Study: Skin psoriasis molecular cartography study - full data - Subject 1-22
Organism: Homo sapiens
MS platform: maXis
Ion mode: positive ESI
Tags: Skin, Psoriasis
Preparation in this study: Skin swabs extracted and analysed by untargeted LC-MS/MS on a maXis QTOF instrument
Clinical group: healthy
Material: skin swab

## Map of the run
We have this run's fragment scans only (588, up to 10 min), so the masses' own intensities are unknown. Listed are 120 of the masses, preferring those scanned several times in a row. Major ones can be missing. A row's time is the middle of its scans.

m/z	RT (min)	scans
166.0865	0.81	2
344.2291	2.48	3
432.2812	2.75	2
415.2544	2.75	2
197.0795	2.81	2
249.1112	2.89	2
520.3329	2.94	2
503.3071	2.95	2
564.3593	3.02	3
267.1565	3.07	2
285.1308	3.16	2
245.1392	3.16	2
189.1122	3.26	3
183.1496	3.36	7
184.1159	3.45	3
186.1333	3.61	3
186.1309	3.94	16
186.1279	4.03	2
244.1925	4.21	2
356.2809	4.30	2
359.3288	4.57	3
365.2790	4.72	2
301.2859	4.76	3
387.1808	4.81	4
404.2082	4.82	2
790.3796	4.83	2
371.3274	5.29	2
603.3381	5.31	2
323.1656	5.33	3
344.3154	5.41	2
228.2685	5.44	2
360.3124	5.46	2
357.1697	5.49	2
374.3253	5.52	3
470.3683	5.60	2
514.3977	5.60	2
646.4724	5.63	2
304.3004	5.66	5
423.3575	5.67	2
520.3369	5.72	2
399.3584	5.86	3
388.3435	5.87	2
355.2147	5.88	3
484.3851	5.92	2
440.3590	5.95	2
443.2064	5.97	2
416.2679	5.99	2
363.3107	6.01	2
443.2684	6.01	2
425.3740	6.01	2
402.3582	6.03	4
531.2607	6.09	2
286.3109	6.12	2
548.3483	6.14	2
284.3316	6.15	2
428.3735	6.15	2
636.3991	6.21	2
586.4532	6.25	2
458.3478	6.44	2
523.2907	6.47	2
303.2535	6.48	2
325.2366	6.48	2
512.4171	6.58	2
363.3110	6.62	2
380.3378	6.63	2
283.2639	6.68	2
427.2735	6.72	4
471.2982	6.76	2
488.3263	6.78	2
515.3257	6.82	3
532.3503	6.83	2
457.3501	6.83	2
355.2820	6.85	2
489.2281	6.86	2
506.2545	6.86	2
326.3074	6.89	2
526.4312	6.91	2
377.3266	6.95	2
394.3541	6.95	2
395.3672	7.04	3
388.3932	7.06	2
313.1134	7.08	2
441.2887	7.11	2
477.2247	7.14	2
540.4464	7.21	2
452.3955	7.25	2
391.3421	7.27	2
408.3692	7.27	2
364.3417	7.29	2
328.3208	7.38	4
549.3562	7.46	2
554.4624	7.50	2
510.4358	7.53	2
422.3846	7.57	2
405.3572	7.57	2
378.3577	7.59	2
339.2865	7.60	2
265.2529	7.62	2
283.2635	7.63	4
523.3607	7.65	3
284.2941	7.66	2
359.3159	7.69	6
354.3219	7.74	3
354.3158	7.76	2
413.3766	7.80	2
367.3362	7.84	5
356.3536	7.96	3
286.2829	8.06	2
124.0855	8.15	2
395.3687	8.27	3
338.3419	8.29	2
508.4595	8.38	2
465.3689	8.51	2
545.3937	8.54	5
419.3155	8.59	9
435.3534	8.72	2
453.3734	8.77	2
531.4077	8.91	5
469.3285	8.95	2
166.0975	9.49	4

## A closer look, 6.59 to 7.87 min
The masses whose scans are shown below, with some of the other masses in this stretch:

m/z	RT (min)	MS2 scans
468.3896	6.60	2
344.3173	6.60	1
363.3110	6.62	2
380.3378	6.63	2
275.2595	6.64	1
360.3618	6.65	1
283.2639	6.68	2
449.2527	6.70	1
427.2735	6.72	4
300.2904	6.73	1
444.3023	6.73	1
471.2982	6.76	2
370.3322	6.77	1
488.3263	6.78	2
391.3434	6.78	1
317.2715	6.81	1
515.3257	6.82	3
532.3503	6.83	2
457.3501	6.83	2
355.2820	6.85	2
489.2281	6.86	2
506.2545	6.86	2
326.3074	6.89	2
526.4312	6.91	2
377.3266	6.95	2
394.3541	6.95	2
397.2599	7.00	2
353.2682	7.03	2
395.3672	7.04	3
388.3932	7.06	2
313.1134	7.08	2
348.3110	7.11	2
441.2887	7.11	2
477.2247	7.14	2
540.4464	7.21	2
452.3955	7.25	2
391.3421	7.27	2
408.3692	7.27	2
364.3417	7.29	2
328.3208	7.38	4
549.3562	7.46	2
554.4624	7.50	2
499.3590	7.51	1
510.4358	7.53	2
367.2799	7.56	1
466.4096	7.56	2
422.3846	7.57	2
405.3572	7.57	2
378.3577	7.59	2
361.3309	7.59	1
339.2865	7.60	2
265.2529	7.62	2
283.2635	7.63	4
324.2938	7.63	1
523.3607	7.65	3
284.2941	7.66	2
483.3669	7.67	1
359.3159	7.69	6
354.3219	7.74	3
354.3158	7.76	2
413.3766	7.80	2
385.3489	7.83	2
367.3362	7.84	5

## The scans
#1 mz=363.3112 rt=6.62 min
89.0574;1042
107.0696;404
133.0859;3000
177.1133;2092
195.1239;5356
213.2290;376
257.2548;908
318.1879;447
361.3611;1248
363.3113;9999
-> Likely 3,6,9,12-Tetraoxatetracosan-1-ol, CCCCCCCCCCCCOCCOCCOCCOCCO or a close isomer (C20H42O5, [M+H]+). (p = 0.71). Class: Organooxygen compounds. This scan alone may not settle the call.
Chance of each structure for C20H42O5 [M+H]+:
- 3,6,9,12-Tetraoxatetracosan-1-ol, CCCCCCCCCCCCOCCOCCOCCOCCO, p=42%
- 2-[2-[2-[2-(3-methylundecoxy)ethoxy]ethoxy]ethoxy]ethanol, CCCCCCCCC(C)CCOCCOCCOCCOCCO, p=3%
- none of these, p=55%
Assigned peaks:
- 363.3113 precursor
- 195.1239 C8H19O5+
- 107.0696 C4H11O3+

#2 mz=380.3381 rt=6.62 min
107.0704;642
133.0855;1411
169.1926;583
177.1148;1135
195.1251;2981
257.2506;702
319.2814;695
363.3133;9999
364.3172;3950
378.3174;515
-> Elutes with scan 1, and together they fit one molecule, C20H42O5, as [M+H]+ there and [M+NH4]+ here. That would make the ion C20H46NO5+.

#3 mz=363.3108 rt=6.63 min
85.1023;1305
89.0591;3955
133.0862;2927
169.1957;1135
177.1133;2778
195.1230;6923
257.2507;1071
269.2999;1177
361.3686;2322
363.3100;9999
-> Tentatively 3,6,9,12-Tetraoxatetracosan-1-ol, CCCCCCCCCCCCOCCOCCOCCOCCO or a related isomer (C20H42O5, [M+H]+). (p = 0.55). Class: Organooxygen compounds.
Chance of each structure for C20H42O5 [M+H]+:
- 3,6,9,12-Tetraoxatetracosan-1-ol, CCCCCCCCCCCCOCCOCCOCCOCCO, p=33%
- none of these, p=67%
Assigned peaks:
- 363.3100 precursor
- 195.1230 C8H19O5+
- 169.1957 C12H25+
- 85.1023 C6H13+

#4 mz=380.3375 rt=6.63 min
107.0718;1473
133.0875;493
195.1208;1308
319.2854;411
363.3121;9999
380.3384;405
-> Appears at about the same time as scan 1, and the two masses fit one molecule, C20H42O5, as [M+H]+ there and [M+NH4]+ here. Likely 3,6,9,12-Tetraoxatetracosan-1-ol, CCCCCCCCCCCCOCCOCCOCCOCCO or a close isomer (C20H42O5, [M+NH4]+). (p = 0.77).
Assigned peaks:
- 380.3384 precursor
- 363.3121 C20H43O5+ (loss of NH3)
- 319.2854 C18H39O4+ (loss of C2H7NO)

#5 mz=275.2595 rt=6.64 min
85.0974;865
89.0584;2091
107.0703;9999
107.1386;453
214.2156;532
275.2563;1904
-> Tentatively 2-(2-dodecoxyethoxy)ethanol, CCCCCCCCCCCCOCCOCCO or a related isomer (C16H34O3, [M+H]+). (p = 0.50).
Assigned peaks:
- 275.2563 precursor
- 107.0703 C4H11O3+

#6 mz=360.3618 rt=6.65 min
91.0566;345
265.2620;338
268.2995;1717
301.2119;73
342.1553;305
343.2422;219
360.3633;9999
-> Tentatively Cetalkonium, CCCCCCCCCCCCCCCC[N+](C)(C)Cc1ccccc1 or a related isomer (C25H46N, [M]+). (p = 0.61).
Assigned peaks:
- 360.3633 precursor
- 268.2995 C18H38N+ (loss of C7H8)

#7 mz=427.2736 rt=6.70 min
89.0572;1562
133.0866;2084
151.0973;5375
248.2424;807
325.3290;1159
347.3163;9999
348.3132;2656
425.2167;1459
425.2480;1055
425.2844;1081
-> Tentatively 2-[2-(2-tetradecoxyethoxy)ethoxy]ethyl hydrogen sulfate, CCCCCCCCCCCCCCOCCOCCOCCOS(=O)(=O)O or a related isomer (C20H42O7S, [M+H]+). This scan alone may not settle the call. (p = 0.64).
Assigned peaks:
- 347.3163 C20H43O4+ (loss of SO3)
- 151.0973 C6H15O4+
- 133.0866 C6H13O3+

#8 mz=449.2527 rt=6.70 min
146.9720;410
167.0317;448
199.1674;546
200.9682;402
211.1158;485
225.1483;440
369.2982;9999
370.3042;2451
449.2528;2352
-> Appears at about the same time as scan 7, and together they fit one molecule, C20H42O7S, as [M+H]+ there and [M+Na]+ here. Likely 2-[2-(2-tetradecoxyethoxy)ethoxy]ethyl hydrogen sulfate, CCCCCCCCCCCCCCOCCOCCOCCOS(=O)(=O)O or a close isomer (C20H42O7S, [M+Na]+). (p = 0.76). Class: Organic sulfuric acids and derivatives.
Assigned peaks:
- 449.2528 precursor
- 369.2982 C20H42NaO4+ (loss of SO3)
- 225.1483 C13H21O3+
- 146.9720 C2H4NaO4S+

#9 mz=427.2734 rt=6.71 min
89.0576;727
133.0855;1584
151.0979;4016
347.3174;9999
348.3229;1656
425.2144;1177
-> Appears at about the same time as scan 8, and together they fit one molecule, C20H42O7S, as [M+Na]+ there and [M+H]+ here. Tentatively 2-[2-(2-tetradecoxyethoxy)ethoxy]ethyl hydrogen sulfate, CCCCCCCCCCCCCCOCCOCCOCCOS(=O)(=O)O or a related isomer (C20H42O7S, [M+H]+). This scan alone may not settle the call. (p = 0.60).
Assigned peaks:
- 347.3174 C20H43O4+ (loss of SO3)
- 133.0855 C6H13O3+

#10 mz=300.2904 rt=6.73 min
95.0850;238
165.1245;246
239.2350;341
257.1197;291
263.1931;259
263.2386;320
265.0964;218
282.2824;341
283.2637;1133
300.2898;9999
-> Composition C18H38NO2+; not identified further.

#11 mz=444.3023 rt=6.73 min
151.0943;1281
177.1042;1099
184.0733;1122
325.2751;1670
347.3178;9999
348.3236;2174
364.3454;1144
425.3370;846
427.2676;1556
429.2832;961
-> Comes out with scan 7, and the two masses fit one molecule, C20H42O7S, as [M+H]+ there and [M+NH4]+ here. So this ion is probably C20H46NO7S+.
Assigned peaks:
- 347.3178 C20H43O4+ (loss of H3NO3S)

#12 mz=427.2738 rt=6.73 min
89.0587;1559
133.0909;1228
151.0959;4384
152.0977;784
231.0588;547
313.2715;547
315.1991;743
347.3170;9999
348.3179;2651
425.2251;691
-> Appears at about the same time as scan 8, and together they fit one molecule, C20H42O7S, as [M+Na]+ there and [M+H]+ here. Tentatively 2-[2-(2-tetradecoxyethoxy)ethoxy]ethyl hydrogen sulfate, CCCCCCCCCCCCCCOCCOCCOCCOS(=O)(=O)O or a related isomer (C20H42O7S, [M+H]+). (p = 0.61). Class: Organic sulfuric acids and derivatives.
Assigned peaks:
- 347.3170 C20H43O4+ (loss of SO3)
- 315.1991 C17H31O3S+
- 313.2715 C19H37O3+
- 151.0959 C6H15O4+
- 89.0587 C4H9O2+

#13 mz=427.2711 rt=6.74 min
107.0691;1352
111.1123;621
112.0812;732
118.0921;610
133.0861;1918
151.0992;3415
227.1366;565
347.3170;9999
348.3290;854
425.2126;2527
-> Elutes with scan 8, and together they fit one molecule, C20H42O7S, as [M+Na]+ there and [M+H]+ here. Tentatively 2-[2-(2-tetradecoxyethoxy)ethoxy]ethyl hydrogen sulfate, CCCCCCCCCCCCCCOCCOCCOCCOS(=O)(=O)O or a related isomer (C20H42O7S, [M+H]+). This scan alone may not settle the call. (p = 0.64).
Assigned peaks:
- 347.3170 C20H43O4+ (loss of SO3)
- 133.0861 C6H13O3+
- 107.0691 C4H11O3+

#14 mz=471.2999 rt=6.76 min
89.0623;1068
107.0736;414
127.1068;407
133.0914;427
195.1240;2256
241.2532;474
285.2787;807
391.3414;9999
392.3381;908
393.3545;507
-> Ion formula probably C22H47O8S+. This scan alone may not settle the call. (p = 0.71).
Chance of each structure for C22H46O8S [M+H]+:
- CCCCCCCCCCCCCCOCCOCCOCCOCCOS(=O)(=O)O, p=27%
- CCCCCCCCCCCCOCCOCCOCCOCC(CC)OS(=O)(=O)O, p=9%
- CCCCCCCCCCOCCCOCCCOCCCOCCCOS(=O)(=O)O, p=4%
- none of these, p=60%
Assigned peaks:
- 391.3414 C22H47O5+ (loss of SO3)
- 285.2787 C18H37O2+
- 241.2532 C16H33O+
- 195.1240 C8H19O5+

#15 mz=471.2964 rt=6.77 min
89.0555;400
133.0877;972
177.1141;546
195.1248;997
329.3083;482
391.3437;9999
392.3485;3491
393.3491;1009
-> Ion formula probably C22H47O8S+. This scan alone may not settle the call. (p = 0.71).
Chance of each structure for C22H46O8S [M+H]+:
- CCCCCCCCCCCCCCOCCOCCOCCOCCOS(=O)(=O)O, p=27%
- CCCCCCCCCCCCOCCOCCOCCOCC(CC)OS(=O)(=O)O, p=9%
- CCCCCCCCCCOCCCOCCCOCCCOCCCOS(=O)(=O)O, p=4%
- none of these, p=60%
Assigned peaks:
- 391.3437 C22H47O5+ (loss of SO3)

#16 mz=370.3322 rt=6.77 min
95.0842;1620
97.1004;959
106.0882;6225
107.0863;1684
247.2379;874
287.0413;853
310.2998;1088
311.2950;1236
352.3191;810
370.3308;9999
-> Composition C22H44NO3+; not identified further.

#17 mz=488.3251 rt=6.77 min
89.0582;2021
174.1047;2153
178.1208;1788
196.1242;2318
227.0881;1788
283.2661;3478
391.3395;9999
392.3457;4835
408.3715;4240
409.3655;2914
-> Composition C22H50NO8S+; not identified further. This scan alone may not settle the call.

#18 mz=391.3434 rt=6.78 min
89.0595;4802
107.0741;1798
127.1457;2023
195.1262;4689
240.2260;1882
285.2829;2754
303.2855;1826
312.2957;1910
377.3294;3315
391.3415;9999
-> Ion formula probably C22H47O5+. This scan alone may not settle the call.

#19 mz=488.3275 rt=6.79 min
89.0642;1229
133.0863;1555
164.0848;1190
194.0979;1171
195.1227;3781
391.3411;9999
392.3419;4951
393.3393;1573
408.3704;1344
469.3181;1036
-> Tentatively CCCCCCCCCCCCCCOCCOCCOCCOCCOS(=O)(=O)O or a related isomer (C22H46O8S, [M+NH4]+). (p = 0.58). Class: Organic sulfuric acids and derivatives.
Assigned peaks:
- 391.3411 C22H47O5+ (loss of H3NO3S)
- 195.1227 C8H19O5+
- 133.0863 C6H13O3+

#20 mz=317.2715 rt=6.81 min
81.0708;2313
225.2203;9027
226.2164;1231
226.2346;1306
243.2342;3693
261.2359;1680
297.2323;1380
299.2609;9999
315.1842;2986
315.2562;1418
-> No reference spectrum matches. No formula scored well. Precursor loses H2O to 299.2609. By mass alone: 81.0708 C6H9+.

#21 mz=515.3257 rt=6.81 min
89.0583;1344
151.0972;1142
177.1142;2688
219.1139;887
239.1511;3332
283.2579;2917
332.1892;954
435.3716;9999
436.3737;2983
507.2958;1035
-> Composition C24H51O9S+; not identified further. This scan alone may not settle the call.

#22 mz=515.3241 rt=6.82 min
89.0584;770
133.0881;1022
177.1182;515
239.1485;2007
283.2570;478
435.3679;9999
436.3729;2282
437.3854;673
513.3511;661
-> Ion formula probably C24H51O9S+. This scan alone may not settle the call. (p = 0.73).
Chance of each structure for C24H50O9S [M+H]+:
- CCCCCCCCCCCCCCOCCOCCOCCOCCOCCOS(=O)(=O)O, p=27%
- CCCCCCCCCCOCCCOCCCOCCCOCCCOCCOS(=O)(=O)O, p=8%
- none of these, p=65%
Assigned peaks:
- 435.3679 C24H51O6+ (loss of SO3)
- 239.1485 C10H23O6+
- 89.0584 C4H9O2+

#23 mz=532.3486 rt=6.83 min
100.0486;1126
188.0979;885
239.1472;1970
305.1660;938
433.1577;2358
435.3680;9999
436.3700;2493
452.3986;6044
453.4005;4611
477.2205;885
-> Ion formula probably C24H54NO9S+.

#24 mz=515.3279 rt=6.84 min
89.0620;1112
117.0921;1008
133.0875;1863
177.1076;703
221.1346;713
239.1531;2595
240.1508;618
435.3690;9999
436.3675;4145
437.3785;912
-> Ion formula probably C24H51O9S+. This scan alone may not settle the call. (p = 0.62).
Chance of each structure for C24H50O9S [M+H]+:
- CCCCCCCCCCCCCCOCCOCCOCCOCCOCCOS(=O)(=O)O, p=23%
- CCCCCCCCCCOCCCOCCCOCCCOCCCOCCOS(=O)(=O)O, p=7%
- none of these, p=70%
Assigned peaks:
- 435.3690 C24H51O6+ (loss of SO3)
- 221.1346 C14H21S+
- 117.0921 C6H13O2+

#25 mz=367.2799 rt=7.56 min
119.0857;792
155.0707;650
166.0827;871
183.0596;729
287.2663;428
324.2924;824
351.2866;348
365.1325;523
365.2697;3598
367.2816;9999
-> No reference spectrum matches. No formula scored well. By mass alone: 155.0707 C8H11O3+, 119.0857 C9H11+.

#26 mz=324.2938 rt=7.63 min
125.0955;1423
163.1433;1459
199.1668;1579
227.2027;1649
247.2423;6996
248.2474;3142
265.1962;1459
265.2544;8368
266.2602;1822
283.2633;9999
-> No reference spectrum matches. No formula scored well. By mass alone: 163.1433 C7H19N2O2+.

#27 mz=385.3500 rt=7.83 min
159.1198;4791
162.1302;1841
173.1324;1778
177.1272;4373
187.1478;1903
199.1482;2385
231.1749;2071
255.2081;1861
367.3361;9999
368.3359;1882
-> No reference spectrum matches. Candidate ion formulas, none certain: C24H49OS+ 0.10. By mass alone: 173.1324 C13H17+.

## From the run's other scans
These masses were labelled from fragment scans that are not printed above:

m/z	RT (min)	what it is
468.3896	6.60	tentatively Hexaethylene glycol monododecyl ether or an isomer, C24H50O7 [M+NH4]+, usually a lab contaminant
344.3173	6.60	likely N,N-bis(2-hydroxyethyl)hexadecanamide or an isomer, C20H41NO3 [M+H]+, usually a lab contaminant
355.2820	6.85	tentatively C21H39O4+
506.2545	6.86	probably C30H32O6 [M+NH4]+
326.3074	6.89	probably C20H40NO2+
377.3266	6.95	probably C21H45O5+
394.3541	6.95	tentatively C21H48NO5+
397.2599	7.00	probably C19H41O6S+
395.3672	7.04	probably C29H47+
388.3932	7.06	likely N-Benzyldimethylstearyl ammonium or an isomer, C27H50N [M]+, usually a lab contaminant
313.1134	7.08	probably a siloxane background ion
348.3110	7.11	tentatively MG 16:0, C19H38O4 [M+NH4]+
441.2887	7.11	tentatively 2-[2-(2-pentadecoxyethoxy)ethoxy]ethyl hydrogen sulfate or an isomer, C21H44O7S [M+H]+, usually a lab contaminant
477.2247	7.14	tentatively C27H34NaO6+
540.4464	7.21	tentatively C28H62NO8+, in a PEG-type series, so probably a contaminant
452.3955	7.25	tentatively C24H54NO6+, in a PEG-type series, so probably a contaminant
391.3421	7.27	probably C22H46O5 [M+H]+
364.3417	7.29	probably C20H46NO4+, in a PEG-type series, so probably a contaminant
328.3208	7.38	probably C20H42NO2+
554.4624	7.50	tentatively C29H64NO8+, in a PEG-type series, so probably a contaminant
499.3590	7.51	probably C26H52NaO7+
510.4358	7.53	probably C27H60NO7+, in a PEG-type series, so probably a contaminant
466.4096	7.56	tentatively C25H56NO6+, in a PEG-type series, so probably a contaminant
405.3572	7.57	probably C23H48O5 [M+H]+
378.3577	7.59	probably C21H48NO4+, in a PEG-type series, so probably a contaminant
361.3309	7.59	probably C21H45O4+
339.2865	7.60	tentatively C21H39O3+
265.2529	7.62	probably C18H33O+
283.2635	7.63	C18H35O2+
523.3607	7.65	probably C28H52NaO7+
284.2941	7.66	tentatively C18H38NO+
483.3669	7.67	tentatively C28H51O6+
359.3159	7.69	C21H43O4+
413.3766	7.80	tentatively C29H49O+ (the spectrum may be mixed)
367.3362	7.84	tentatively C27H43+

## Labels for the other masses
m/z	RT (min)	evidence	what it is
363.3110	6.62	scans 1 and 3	likely 3,6,9,12-Tetraoxatetracosan-1-ol or an isomer, C20H42O5 [M+H]+, usually a lab contaminant
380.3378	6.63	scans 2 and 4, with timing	probably [M+NH4]+ of the molecule that gives 363.3110 (likely 3,6,9,12-Tetraoxatetracosan-1-ol or an isomer), usually a lab contaminant
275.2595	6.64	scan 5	tentatively 2-(2-dodecoxyethoxy)ethanol or an isomer, C16H34O3 [M+H]+, usually a lab contaminant
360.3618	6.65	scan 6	tentatively Cetalkonium or an isomer, C25H46N [M]+, usually a lab contaminant
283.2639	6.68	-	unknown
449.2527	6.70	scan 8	likely 2-[2-(2-tetradecoxyethoxy)ethoxy]ethyl hydrogen sulfate or an isomer, C20H42O7S [M+Na]+, usually a lab contaminant
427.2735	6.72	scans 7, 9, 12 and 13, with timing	probably [M+H]+ of the molecule that gives 449.2527 (C20H42O7S), usually a lab contaminant
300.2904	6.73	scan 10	probably C18H38NO2+
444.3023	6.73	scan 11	tentatively C20H46NO7S+
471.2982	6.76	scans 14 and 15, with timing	probably [M+H]+ of the molecule that gives 488.3263 (tentatively CCCCCCCCCCCCCCOCCOCCOCCOCCOS(=O)(=O)O or an isomer), usually a lab contaminant
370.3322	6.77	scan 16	probably C22H44NO3+
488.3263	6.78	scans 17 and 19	tentatively CCCCCCCCCCCCCCOCCOCCOCCOCCOS(=O)(=O)O or an isomer, C22H46O8S [M+NH4]+, usually a lab contaminant
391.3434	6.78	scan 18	tentatively C22H47O5+
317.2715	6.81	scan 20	unknown
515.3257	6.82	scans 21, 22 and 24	probably C24H51O9S+
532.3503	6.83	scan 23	tentatively C24H54NO9S+
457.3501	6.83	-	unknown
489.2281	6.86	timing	probably [M+H]+ of the molecule that gives 506.2545 (C30H32O6)
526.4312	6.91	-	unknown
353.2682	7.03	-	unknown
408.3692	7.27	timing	probably [M+NH4]+ of the molecule that gives 391.3421 (C22H46O5)
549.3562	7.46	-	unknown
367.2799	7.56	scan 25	unknown
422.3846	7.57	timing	probably [M+NH4]+ of the molecule that gives 405.3572 (C23H48O5)
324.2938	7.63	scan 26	unknown
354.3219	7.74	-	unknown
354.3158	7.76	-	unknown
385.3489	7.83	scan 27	unknown

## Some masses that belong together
- At 6.62 min, 2 masses probably come from one molecule, likely 3,6,9,12-Tetraoxatetracosan-1-ol or an isomer (C20H42O5), usually a lab contaminant: 363.3110 [M+H]+ and 380.3378 [M+NH4]+.
- At 6.70 min, 2 masses probably come from one molecule, likely 2-[2-(2-tetradecoxyethoxy)ethoxy]ethyl hydrogen sulfate or an isomer (C20H42O7S), usually a lab contaminant: 449.2527 [M+Na]+ and 427.2735 [M+H]+.
- At 6.78 min, 2 masses probably come from one molecule, tentatively CCCCCCCCCCCCCCOCCOCCOCCOCCOS(=O)(=O)O or an isomer (C22H46O8S), usually a lab contaminant: 488.3263 [M+NH4]+ and 471.2982 [M+H]+.
- At 6.86 min, 2 masses probably come from one molecule, C30H32O6: 506.2545 [M+NH4]+ and 489.2281 [M+H]+.
- At 7.27 min, 2 masses probably come from one molecule, C22H46O5: 391.3421 [M+H]+ and 408.3692 [M+NH4]+.
- At 7.57 min, 2 masses probably come from one molecule, C23H48O5: 405.3572 [M+H]+ and 422.3846 [M+NH4]+.